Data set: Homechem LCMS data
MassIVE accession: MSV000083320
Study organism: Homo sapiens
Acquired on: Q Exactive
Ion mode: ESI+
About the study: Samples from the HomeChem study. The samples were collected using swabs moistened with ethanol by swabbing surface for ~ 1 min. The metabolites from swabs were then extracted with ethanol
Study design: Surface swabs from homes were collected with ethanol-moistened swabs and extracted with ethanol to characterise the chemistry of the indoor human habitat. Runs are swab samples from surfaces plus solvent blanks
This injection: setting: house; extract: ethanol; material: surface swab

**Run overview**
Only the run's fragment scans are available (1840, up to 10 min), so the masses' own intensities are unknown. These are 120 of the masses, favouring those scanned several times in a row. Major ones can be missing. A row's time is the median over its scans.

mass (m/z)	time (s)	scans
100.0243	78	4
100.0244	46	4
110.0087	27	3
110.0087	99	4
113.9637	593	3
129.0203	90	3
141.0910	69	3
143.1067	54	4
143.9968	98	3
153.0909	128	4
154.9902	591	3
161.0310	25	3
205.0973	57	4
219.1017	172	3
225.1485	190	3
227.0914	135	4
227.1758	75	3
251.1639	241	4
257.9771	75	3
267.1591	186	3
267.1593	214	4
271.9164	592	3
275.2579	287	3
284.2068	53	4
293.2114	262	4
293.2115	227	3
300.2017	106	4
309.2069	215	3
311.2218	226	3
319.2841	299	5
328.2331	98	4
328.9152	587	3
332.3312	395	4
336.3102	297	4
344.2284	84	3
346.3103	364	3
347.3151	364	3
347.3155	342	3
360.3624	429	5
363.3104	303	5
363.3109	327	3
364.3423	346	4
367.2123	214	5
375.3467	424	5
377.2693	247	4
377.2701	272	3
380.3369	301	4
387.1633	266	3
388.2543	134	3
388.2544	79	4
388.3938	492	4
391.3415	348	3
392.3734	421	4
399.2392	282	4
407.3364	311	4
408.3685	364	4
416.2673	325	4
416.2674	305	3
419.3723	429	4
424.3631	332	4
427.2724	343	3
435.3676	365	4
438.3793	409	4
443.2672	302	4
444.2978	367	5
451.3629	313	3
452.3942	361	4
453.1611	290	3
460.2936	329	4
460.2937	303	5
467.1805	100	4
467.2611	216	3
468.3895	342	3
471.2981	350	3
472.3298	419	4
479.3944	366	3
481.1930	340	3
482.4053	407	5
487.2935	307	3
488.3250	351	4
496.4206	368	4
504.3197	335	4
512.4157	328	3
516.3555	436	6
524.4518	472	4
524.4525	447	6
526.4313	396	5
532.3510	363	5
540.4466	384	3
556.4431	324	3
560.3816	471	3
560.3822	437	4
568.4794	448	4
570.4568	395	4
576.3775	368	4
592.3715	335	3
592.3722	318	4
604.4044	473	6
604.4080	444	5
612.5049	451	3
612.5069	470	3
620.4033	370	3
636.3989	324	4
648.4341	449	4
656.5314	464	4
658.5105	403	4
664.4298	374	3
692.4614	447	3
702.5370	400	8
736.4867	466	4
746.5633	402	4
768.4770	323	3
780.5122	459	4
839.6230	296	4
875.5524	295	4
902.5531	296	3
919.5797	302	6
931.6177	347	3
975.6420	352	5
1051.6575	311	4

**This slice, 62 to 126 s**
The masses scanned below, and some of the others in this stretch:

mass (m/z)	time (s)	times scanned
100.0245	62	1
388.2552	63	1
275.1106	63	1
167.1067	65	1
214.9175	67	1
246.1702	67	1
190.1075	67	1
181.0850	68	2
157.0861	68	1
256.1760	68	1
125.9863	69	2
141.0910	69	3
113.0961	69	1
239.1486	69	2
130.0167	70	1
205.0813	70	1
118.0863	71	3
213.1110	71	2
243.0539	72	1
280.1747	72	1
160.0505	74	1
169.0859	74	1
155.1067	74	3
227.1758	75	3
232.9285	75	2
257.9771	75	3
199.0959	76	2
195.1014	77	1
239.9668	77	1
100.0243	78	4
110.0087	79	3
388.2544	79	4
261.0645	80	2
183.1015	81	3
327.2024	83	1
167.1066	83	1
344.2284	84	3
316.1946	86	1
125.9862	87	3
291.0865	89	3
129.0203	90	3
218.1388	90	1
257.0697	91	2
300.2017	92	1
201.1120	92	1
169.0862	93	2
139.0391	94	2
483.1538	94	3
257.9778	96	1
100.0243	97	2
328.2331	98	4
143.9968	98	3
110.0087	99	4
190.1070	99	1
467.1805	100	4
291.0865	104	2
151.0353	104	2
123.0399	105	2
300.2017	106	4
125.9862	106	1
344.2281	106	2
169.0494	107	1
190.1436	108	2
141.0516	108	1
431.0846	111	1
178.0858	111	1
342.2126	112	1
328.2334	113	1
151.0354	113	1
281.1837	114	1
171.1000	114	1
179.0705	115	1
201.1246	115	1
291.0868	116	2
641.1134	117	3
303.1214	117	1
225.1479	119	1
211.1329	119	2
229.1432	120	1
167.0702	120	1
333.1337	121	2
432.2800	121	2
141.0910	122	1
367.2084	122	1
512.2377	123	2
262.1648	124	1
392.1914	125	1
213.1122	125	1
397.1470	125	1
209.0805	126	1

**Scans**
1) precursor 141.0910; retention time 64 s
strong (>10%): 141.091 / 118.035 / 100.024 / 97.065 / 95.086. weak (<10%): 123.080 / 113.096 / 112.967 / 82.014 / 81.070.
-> The ion is C8H13O2+. (p = 0.99).
Peak assignments:
  81.070 = C6H9+ (loss of C2H4O2)
  95.086 = C7H11+ (loss of CH2O2)
  97.065 = C6H9O+ (loss of C2H4O)
  123.080 = C8H11O+ (loss of H2O)
  141.091 = C8H13O2+ precursor

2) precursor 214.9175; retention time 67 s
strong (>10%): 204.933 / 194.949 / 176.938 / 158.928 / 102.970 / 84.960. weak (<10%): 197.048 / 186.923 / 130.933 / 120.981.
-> Likely inorganic or metal-containing ion. (p = 0.80)

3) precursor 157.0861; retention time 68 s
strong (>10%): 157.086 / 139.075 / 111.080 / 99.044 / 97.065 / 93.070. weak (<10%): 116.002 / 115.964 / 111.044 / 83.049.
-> The ion is C8H13O3+. (p = 1.00).
Peak assignments:
  83.049 = C5H7O+ (loss of C3H6O2)
  93.070 = C7H9+ (loss of CH2O2 + H2O)
  97.065 = C6H9O+ (loss of C2H4O2)
  99.044 = C5H7O2+ (loss of C3H6O)
  111.044 = C6H7O2+ (loss of C2H6O)
  111.080 = C7H11O+ (loss of CH2O2)
  139.075 = C8H11O2+ (loss of H2O)
  157.086 = C8H13O3+ precursor

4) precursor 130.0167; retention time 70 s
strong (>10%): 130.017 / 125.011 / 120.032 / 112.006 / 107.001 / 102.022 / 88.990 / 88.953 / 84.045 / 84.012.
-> Neutral losses: H2O to 112.006, CO to 102.022, CH2O2 to 84.012. No formula scored well. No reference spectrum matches.

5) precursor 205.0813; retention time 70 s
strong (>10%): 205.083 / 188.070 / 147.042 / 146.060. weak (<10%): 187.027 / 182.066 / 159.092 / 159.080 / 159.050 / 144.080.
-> By mass alone: 159.092 C10H11N2+. No formula scored well. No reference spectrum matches.

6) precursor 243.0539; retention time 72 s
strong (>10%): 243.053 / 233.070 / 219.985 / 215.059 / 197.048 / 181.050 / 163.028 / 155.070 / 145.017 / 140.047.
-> Neutral losses: CO to 215.059, CH2O2 to 197.048. By mass alone: 155.070 C8H11O3+. Tentative formulas, best first: C10H12ClN2O3+ 0.09. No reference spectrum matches.

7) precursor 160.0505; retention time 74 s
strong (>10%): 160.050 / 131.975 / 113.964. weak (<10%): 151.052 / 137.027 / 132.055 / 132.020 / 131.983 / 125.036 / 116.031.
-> Neutral losses: CO to 132.055, C2H4 to 132.020. By mass alone: 132.055 C7H6N3+. No formula scored well. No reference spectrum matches.

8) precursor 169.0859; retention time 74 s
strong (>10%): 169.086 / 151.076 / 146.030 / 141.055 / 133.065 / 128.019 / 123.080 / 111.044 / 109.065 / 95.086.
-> C9H13O3+; most likely C9H12O3 as [M+H]+. No structure assigned. (p = 0.85).
Possible structures for C9H12O3 [M+H]+ (probability):
  Epoxyoxophorone, CC1(C)CC(=O)C2OC2(C)C1=O 17%
  3-methyl-2-(3-oxobutyl)-2H-furan-5-one, CC(=O)CCC1OC(=O)C=C1C 5%
  3-methyl-4,7-dioxooct-2-enal, CC(=O)CCC(=O)C(C)=CC=O 4%
  other 74%
Peak assignments:
  95.086 = C7H11+ (loss of C2H2O3)
  109.065 = C7H9O+ (loss of C2H4O2)
  111.044 = C6H7O2+ (loss of C3H6O)
  123.080 = C8H11O+ (loss of CH2O2)
  133.065 = C9H9O+ (loss of 2 H2O)
  141.055 = C7H9O3+ (loss of C2H4)
  151.076 = C9H11O2+ (loss of H2O)
  169.086 = C9H13O3+ precursor

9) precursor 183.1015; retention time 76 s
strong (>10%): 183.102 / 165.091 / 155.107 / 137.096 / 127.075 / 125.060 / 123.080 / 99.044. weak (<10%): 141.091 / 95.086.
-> The ion is C10H15O3+. (p = 1.00).
Peak assignments:
  95.086 = C7H11+ (loss of C3H4O3)
  99.044 = C5H7O2+ (loss of C5H8O)
  123.080 = C8H11O+ (loss of C2H4O2)
  125.060 = C7H9O2+ (loss of C3H6O)
  127.075 = C7H11O2+ (loss of C3H4O)
  137.096 = C9H13O+ (loss of CH2O2)
  141.091 = C8H13O2+ (loss of C2H2O)
  155.107 = C9H15O2+ (loss of CO)
  165.091 = C10H13O2+ (loss of H2O)
  183.102 = C10H15O3+ precursor

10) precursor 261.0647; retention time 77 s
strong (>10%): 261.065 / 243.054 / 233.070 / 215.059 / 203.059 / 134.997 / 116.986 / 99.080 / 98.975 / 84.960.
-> Neutral losses: H2O to 243.054, CO to 233.070, CH2O2 to 215.059. By mass alone: 99.080 C6H11O+. No formula scored well. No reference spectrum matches.

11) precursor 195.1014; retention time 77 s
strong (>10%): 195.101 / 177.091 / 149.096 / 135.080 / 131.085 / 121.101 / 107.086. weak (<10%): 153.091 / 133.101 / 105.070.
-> The ion is C11H15O3+. (p = 1.00).
Peak assignments:
  105.070 = C8H9+ (loss of C3H6O3)
  107.086 = C8H11+ (loss of C3H4O3)
  121.101 = C9H13+ (loss of C2H2O3)
  131.085 = C10H11+ (loss of CH2O2 + H2O)
  135.080 = C9H11O+ (loss of C2H4O2)
  149.096 = C10H13O+ (loss of CH2O2)
  153.091 = C9H13O2+ (loss of C2H2O)
  177.091 = C11H13O2+ (loss of H2O)
  195.101 = C11H15O3+ precursor

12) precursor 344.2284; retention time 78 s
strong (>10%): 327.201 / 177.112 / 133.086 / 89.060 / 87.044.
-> C14H30O8, seen as [M+NH4]+; assigned to heptaethylene glycol, OCCOCCOCCOCCOCCOCCOCCO. (p = 0.95). Likely class: Organooxygen compounds.
Possible structures for C14H30O8 [M+NH4]+ (probability):
  heptaethylene glycol, OCCOCCOCCOCCOCCOCCOCCO 95%
  other 5%
Peak assignments:
  87.044 = C4H7O2+
  89.060 = C4H9O2+ (*CCOCCO)
  177.112 = C8H17O4+ (*CCOCCOCCOCCO)
  327.201 = C14H31O8+ (loss of NH3)

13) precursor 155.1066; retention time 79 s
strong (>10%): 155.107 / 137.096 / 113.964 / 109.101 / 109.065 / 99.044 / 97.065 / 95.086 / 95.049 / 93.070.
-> The ion is C9H15O2+. (p = 1.00).
Peak assignments:
  93.070 = C7H9+ (loss of C2H6O2)
  95.049 = C6H7O+ (loss of C3H8O)
  95.086 = C7H11+ (loss of C2H4O2)
  97.065 = C6H9O+ (loss of C3H6O)
  99.044 = C5H7O2+ (loss of C4H8)
  109.065 = C7H9O+ (loss of C2H6O)
  109.101 = C8H13+ (loss of CH2O2)
  137.096 = C9H13O+ (loss of H2O)
  155.107 = C9H15O2+ precursor

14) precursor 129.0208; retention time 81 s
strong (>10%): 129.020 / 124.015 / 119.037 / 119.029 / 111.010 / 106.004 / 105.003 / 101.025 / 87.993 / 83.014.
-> Neutral losses: H2O to 111.010, CO to 101.025, CH2O2 to 83.014. No formula scored well. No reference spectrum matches.

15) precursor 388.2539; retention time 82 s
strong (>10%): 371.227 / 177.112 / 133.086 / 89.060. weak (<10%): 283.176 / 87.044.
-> C16H34O9, seen as [M+NH4]+; assigned to Octaethylene glycol, OCCOCCOCCOCCOCCOCCOCCOCCO. (p = 0.92).
Possible structures for C16H34O9 [M+NH4]+ (probability):
  Octaethylene glycol, OCCOCCOCCOCCOCCOCCOCCOCCO 92%
  other 8%
Peak assignments:
  89.060 = C4H9O2+ (*CCOCCO)
  177.112 = C8H17O4+ (*CCOCCOCCOCCO)
  371.227 = C16H35O9+ (loss of NH3)

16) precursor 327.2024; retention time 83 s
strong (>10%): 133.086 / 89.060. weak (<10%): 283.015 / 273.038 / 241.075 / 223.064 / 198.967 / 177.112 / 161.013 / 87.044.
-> Comes out with scan 12, and together they fit one molecule, C14H30O8, as [M+NH4]+ there and [M+H]+ here. C14H30O8, seen as [M+H]+; assigned to heptaethylene glycol, OCCOCCOCCOCCOCCOCCOCCO. (p = 0.95). Likely class: Organooxygen compounds.
Possible structures for C14H30O8 [M+H]+ (probability):
  heptaethylene glycol, OCCOCCOCCOCCOCCOCCOCCO 95%
  other 5%
Peak assignments:
  87.044 = C4H7O2+
  89.060 = C4H9O2+ (*CCOCCO)
  177.112 = C8H17O4+ (*CCOCCOCCOCCO)

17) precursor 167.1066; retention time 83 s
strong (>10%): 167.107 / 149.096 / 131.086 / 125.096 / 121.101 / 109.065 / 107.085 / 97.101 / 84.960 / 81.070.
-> The ion is C10H15O2+. (p = 1.00).
Peak assignments:
  81.070 = C6H9+ (loss of C4H6O2)
  97.101 = C7H13+ (loss of C3H2O2)
  107.085 = C8H11+ (loss of C2H4O2)
  109.065 = C7H9O+ (loss of C3H6O)
  121.101 = C9H13+ (loss of CH2O2)
  125.096 = C8H13O+ (loss of C2H2O)
  131.086 = C10H11+ (loss of 2 H2O)
  149.096 = C10H13O+ (loss of H2O)
  167.107 = C10H15O2+ precursor

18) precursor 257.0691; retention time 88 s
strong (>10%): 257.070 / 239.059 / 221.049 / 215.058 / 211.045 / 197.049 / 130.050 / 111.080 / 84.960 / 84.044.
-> Likely metal adduct ion. (p = 0.61)

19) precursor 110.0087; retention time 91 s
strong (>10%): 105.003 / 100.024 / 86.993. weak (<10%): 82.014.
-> Reads as magnesium adduct ion (MgC3H4NO2+). (p = 0.96)

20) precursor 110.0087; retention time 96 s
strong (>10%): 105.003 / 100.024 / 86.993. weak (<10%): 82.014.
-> Reads as magnesium adduct ion (MgC3H4NO2+). (p = 0.96)

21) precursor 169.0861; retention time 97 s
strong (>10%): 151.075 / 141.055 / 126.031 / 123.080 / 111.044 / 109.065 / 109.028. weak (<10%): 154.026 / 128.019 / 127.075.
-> The ion is C9H13O3+. (p = 1.00).
Peak assignments:
  109.028 = C6H5O2+ (loss of C3H8O)
  109.065 = C7H9O+ (loss of C2H4O2)
  111.044 = C6H7O2+ (loss of C3H6O)
  123.080 = C8H11O+ (loss of CH2O2)
  126.031 = C6H6O3+•
  127.075 = C7H11O2+ (loss of C2H2O)
  141.055 = C7H9O3+ (loss of C2H4)
  151.075 = C9H11O2+ (loss of H2O)

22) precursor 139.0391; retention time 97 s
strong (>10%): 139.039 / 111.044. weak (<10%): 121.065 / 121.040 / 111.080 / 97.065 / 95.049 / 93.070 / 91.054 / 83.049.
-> The ion is C7H7O3+.

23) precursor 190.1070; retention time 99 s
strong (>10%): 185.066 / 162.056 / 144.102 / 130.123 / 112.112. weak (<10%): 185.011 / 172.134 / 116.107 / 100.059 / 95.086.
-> The ion is C8H16NO4+. (p = 0.98).
Peak assignments:
  95.086 = C7H11+ (loss of CH5NO4)
  112.112 = C7H14N+ (loss of CH2O4)
  116.107 = C6H14NO+ (loss of C2H2O3)
  144.102 = C7H14NO2+ (loss of CH2O2)

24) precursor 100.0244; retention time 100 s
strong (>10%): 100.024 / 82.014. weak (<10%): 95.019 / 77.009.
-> Reads as magnesium adduct ion (MgC2H6NO2+). (p = 0.55)

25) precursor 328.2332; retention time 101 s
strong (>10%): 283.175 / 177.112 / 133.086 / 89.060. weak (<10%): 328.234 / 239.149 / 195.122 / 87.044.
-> Tentatively CCOCCOCCOCCOCCOCCOCCO (C14H30O7, [M+NH4]+). (p = 0.63). Likely class: Organooxygen compounds.
Possible structures for C14H30O7 [M+NH4]+ (probability):
  CCOCCOCCOCCOCCOCCOCCO 63%
  other 37%
Peak assignments:
  89.060 = C4H9O2+
  177.112 = C8H17O4+
  195.122 = C8H19O5+ (loss of C6H15NO2)
  283.175 = C12H27O7+ (loss of C2H7N)
  328.234 = C14H34NO7+ precursor

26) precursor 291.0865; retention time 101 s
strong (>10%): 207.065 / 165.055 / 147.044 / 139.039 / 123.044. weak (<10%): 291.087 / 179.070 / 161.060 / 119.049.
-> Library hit: epicatechin; C15H14O6; [M+H]+; Oc1cc(O)c2c(c1)OC(c1ccc(O)c(O)c1)C(O)C2. The spectrum does not separate it from 3`,4,4`,5,7-Pentahydroxyflavan (Oc1cc(O)c2c(c1)OC(c1ccc(O)c(O)c1)CC2O). Belongs to Phenylpropanoids and polyketides > Flavonoids.
Peak assignments:
  119.049 = C8H7O+ (loss of C7H8O5)
  123.044 = C7H7O2+ (loss of C8H8O4)
  139.039 = C7H7O3+ (loss of C8H8O3)
  147.044 = C9H7O2+ (loss of C6H8O4)
  161.060 = C10H9O2+ (loss of C5H6O4)
  165.055 = C9H9O3+ (loss of C6H6O3)
  179.070 = C10H11O3+ (loss of C5H4O3)
  207.065 = C11H11O4+ (loss of C4H4O2)
  291.087 = C15H15O6+ precursor

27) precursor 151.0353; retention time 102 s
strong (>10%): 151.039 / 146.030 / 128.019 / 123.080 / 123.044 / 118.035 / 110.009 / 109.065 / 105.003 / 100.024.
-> Reads as magnesium adduct ion (MgC5H7N2O2+). (p = 0.79)

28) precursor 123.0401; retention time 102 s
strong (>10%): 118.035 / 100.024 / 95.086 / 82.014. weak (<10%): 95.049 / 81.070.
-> Reads as magnesium adduct ion (MgC4H7N2O+). (p = 0.92)

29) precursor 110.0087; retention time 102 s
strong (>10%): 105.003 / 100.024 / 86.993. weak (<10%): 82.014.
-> Reads as magnesium adduct ion (MgC3H4NO2+). (p = 0.96)

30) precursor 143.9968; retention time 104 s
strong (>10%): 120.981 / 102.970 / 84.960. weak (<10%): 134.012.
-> Reads as calcium adduct ion (CaC4H5N2Na+). (p = 0.80)

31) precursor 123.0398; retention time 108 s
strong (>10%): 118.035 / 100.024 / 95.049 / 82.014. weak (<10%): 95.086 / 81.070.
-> Reads as magnesium adduct ion (MgC4H7N2O+). (p = 0.92)

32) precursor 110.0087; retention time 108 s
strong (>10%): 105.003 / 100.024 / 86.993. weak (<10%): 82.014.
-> Reads as magnesium adduct ion (MgC3H4NO2+). (p = 0.96)

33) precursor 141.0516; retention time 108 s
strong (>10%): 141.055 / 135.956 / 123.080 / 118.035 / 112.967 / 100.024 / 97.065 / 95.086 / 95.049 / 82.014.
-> No formula scored well. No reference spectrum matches.

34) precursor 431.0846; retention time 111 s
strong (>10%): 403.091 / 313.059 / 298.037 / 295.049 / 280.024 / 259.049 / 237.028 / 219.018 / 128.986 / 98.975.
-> Likely metal adduct ion. (p = 0.73)

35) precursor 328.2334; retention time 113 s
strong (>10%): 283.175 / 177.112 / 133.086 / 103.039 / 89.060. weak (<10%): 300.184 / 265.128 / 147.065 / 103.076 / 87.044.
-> Tentatively CCOCCOCCOCCOCCOCCOCCO (C14H30O7, [M+NH4]+). (p = 0.60).
Possible structures for C14H30O7 [M+NH4]+ (probability):
  CCOCCOCCOCCOCCOCCOCCO 60%
  other 40%
Peak assignments:
  87.044 = C4H7O2+
  89.060 = C4H9O2+
  103.039 = C4H7O3+
  103.076 = C5H11O2+
  147.065 = C6H11O4+
  177.112 = C8H17O4+
  283.175 = C12H27O7+ (loss of C2H7N)

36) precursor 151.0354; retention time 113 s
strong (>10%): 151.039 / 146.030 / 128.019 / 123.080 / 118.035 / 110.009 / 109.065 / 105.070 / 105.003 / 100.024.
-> Reads as magnesium adduct ion (MgC5H7N2O2+). (p = 0.79)

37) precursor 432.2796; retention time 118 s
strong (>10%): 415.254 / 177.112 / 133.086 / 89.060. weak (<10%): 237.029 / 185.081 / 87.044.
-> [M+NH4]+ of C18H38O10, probably Nonaethylene glycol, OCCOCCOCCOCCOCCOCCOCCOCCOCCO. (p = 0.88).
Possible structures for C18H38O10 [M+NH4]+ (probability):
  Nonaethylene glycol, OCCOCCOCCOCCOCCOCCOCCOCCOCCO 88%
  other 12%
Peak assignments:
  87.044 = C4H7O2+
  89.060 = C4H9O2+ (*CCOCCO)
  177.112 = C8H17O4+ (*CCOCCOCCOCCO)
  185.081 = C9H13O4+
  415.254 = C18H39O10+ (loss of NH3)

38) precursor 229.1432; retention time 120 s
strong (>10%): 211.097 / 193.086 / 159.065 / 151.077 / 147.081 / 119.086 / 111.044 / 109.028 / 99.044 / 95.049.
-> Best ion formula, uncertain: C12H21O4+. A better scan would help confirm this. (p = 0.81).
Possible structures for C12H20O4 [M+H]+ (probability):
  C=CC1CC2OC(OCC)C1C(CO)C2O 7%
  COC(=O)C1(CC(C)C)OC12CC(OC)C2 3%
  CCOC1OCC2CC(=O)C(O)C(C)(C)C21 (in silico) 3%
  other 87%
Peak assignments:
  95.049 = C6H7O+ (loss of C6H14O3)
  99.044 = C5H7O2+ (loss of C7H14O2)
  109.028 = C6H5O2+
  111.044 = C6H7O2+ (loss of C6H14O2)
  119.086 = C9H11+
  147.081 = C10H11O+
  159.065 = C7H11O4+ (loss of C5H10)

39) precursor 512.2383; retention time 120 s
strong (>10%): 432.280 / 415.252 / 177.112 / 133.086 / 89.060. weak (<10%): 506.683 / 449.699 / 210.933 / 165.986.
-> [M+NH4]+ of C18H38O13S, probably O=S(=O)(O)OCCOCCOCCOCCOCCOCCOCCOCCOCCO. (p = 0.71). Likely class: Organic sulfuric acids and derivatives.
Possible structures for C18H38O13S [M+NH4]+ (probability):
  O=S(=O)(O)OCCOCCOCCOCCOCCOCCOCCOCCOCCO 71%
  other 29%
Peak assignments:
  89.060 = C4H9O2+ (*CCOCCO)
  177.112 = C8H17O4+ (*CCOCCOCCOCCO)

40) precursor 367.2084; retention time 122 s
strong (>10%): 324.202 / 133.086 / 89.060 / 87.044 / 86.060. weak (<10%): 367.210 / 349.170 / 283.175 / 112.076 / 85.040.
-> Neutral losses: HNCO to 324.202. By mass alone: 112.076 C6H10NO+, 89.060 C4H9O2+, 87.044 C4H7O2+, 86.060 C4H8NO+, 85.040 C3H5N2O+. Tentative formulas, best first: C15H31N2O8+ 0.09. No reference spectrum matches.

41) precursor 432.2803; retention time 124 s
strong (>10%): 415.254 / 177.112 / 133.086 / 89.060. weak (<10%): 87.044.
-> [M+NH4]+ of C18H38O10, probably Nonaethylene glycol, OCCOCCOCCOCCOCCOCCOCCOCCOCCO. (p = 0.88). Likely class: Organooxygen compounds.
Possible structures for C18H38O10 [M+NH4]+ (probability):
  Nonaethylene glycol, OCCOCCOCCOCCOCCOCCOCCOCCOCCO 88%
  other 12%
Peak assignments:
  87.044 = C4H7O2+
  89.060 = C4H9O2+ (*CCOCCO)
  177.112 = C8H17O4+ (*CCOCCOCCOCCO)
  415.254 = C18H39O10+ (loss of NH3)

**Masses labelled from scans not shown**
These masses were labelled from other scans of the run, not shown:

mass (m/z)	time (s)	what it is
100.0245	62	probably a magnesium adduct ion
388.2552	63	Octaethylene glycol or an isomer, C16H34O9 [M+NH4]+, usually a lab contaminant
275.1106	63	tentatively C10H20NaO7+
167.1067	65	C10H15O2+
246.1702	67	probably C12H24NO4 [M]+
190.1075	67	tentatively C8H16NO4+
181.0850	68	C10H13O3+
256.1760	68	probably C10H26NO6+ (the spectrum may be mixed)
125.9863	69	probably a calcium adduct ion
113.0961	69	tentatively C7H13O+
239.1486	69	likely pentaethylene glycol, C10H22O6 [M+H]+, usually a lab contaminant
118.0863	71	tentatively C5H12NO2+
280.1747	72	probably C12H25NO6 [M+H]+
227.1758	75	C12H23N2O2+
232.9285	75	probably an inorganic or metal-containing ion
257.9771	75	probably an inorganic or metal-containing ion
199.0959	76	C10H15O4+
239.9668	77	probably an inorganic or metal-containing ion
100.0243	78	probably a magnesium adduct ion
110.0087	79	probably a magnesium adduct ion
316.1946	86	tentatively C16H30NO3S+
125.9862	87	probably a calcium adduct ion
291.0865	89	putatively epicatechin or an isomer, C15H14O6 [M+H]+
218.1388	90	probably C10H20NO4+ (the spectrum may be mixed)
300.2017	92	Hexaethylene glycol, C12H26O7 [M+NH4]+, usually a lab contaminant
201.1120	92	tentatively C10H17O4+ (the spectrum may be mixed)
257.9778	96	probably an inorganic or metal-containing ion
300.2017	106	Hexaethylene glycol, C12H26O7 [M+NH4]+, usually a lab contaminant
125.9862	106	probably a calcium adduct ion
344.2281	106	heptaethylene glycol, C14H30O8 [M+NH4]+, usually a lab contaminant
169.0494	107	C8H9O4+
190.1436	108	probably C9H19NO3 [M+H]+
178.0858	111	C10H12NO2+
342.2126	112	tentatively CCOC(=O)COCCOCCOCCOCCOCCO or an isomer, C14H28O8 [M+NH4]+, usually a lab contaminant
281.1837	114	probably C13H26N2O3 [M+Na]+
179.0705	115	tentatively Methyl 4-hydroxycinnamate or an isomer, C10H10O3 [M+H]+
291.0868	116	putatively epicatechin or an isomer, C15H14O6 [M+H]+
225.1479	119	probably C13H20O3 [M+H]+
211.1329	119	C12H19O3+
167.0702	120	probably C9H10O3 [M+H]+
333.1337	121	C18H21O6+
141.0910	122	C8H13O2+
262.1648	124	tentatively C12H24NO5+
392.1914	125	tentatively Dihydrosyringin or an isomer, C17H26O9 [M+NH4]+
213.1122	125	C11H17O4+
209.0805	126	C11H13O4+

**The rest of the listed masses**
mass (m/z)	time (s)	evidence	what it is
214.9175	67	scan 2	probably an inorganic or metal-containing ion
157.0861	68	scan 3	C8H13O3+
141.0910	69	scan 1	C8H13O2+
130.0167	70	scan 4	unknown
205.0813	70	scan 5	unknown
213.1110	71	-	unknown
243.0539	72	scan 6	unknown
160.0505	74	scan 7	unknown
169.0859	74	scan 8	probably C9H12O3 [M+H]+
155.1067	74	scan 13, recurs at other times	C9H15O2+ (perhaps background, or a peak's tail)
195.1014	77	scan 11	C11H15O3+
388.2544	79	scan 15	Octaethylene glycol, C16H34O9 [M+NH4]+, usually a lab contaminant
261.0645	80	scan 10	unknown
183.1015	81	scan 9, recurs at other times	C10H15O3+ (perhaps background, or a peak's tail)
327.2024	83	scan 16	heptaethylene glycol, C14H30O8 [M+H]+, usually a lab contaminant
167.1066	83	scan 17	C10H15O2+
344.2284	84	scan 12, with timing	probably [M+NH4]+ of the molecule that gives 327.2024 (heptaethylene glycol), usually a lab contaminant
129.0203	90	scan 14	unknown
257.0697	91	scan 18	probably a metal adduct ion
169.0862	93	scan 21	C9H13O3+
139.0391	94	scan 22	probably C7H7O3+
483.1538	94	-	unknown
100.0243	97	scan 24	probably a magnesium adduct ion
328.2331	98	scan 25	tentatively CCOCCOCCOCCOCCOCCOCCO, C14H30O7 [M+NH4]+, usually a lab contaminant
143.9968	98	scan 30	probably a calcium adduct ion
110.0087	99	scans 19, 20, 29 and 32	probably a magnesium adduct ion
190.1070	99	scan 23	C8H16NO4+
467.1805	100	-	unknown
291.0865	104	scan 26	putatively epicatechin or an isomer, C15H14O6 [M+H]+
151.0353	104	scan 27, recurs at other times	probably a magnesium adduct ion (perhaps background, or a peak's tail)
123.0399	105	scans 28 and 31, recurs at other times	probably a magnesium adduct ion (perhaps background, or a peak's tail)
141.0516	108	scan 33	unknown
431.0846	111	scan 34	probably a metal adduct ion
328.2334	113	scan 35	tentatively CCOCCOCCOCCOCCOCCOCCO, C14H30O7 [M+NH4]+, usually a lab contaminant
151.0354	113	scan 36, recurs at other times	probably a magnesium adduct ion (perhaps background, or a peak's tail)
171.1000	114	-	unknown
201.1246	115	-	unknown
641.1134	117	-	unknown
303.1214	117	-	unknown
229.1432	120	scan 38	tentatively C12H21O4+
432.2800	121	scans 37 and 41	likely Nonaethylene glycol, C18H38O10 [M+NH4]+, usually a lab contaminant
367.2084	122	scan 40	unknown
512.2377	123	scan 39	likely O=S(=O)(O)OCCOCCOCCOCCOCCOCCOCCOCCOCCO, C18H38O13S [M+NH4]+, usually a lab contaminant
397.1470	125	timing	probably [M+Na]+ of the molecule that gives 392.1914 (tentatively Dihydrosyringin or an isomer)

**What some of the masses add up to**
- At 83 s, 2 masses probably come from one molecule, heptaethylene glycol (C14H30O8), usually a lab contaminant: 327.2024 [M+H]+ and 344.2284 [M+NH4]+.
- At 125 s, 2 masses probably come from one molecule, tentatively Dihydrosyringin or an isomer (C17H26O9): 392.1914 [M+NH4]+ and 397.1470 [M+Na]+.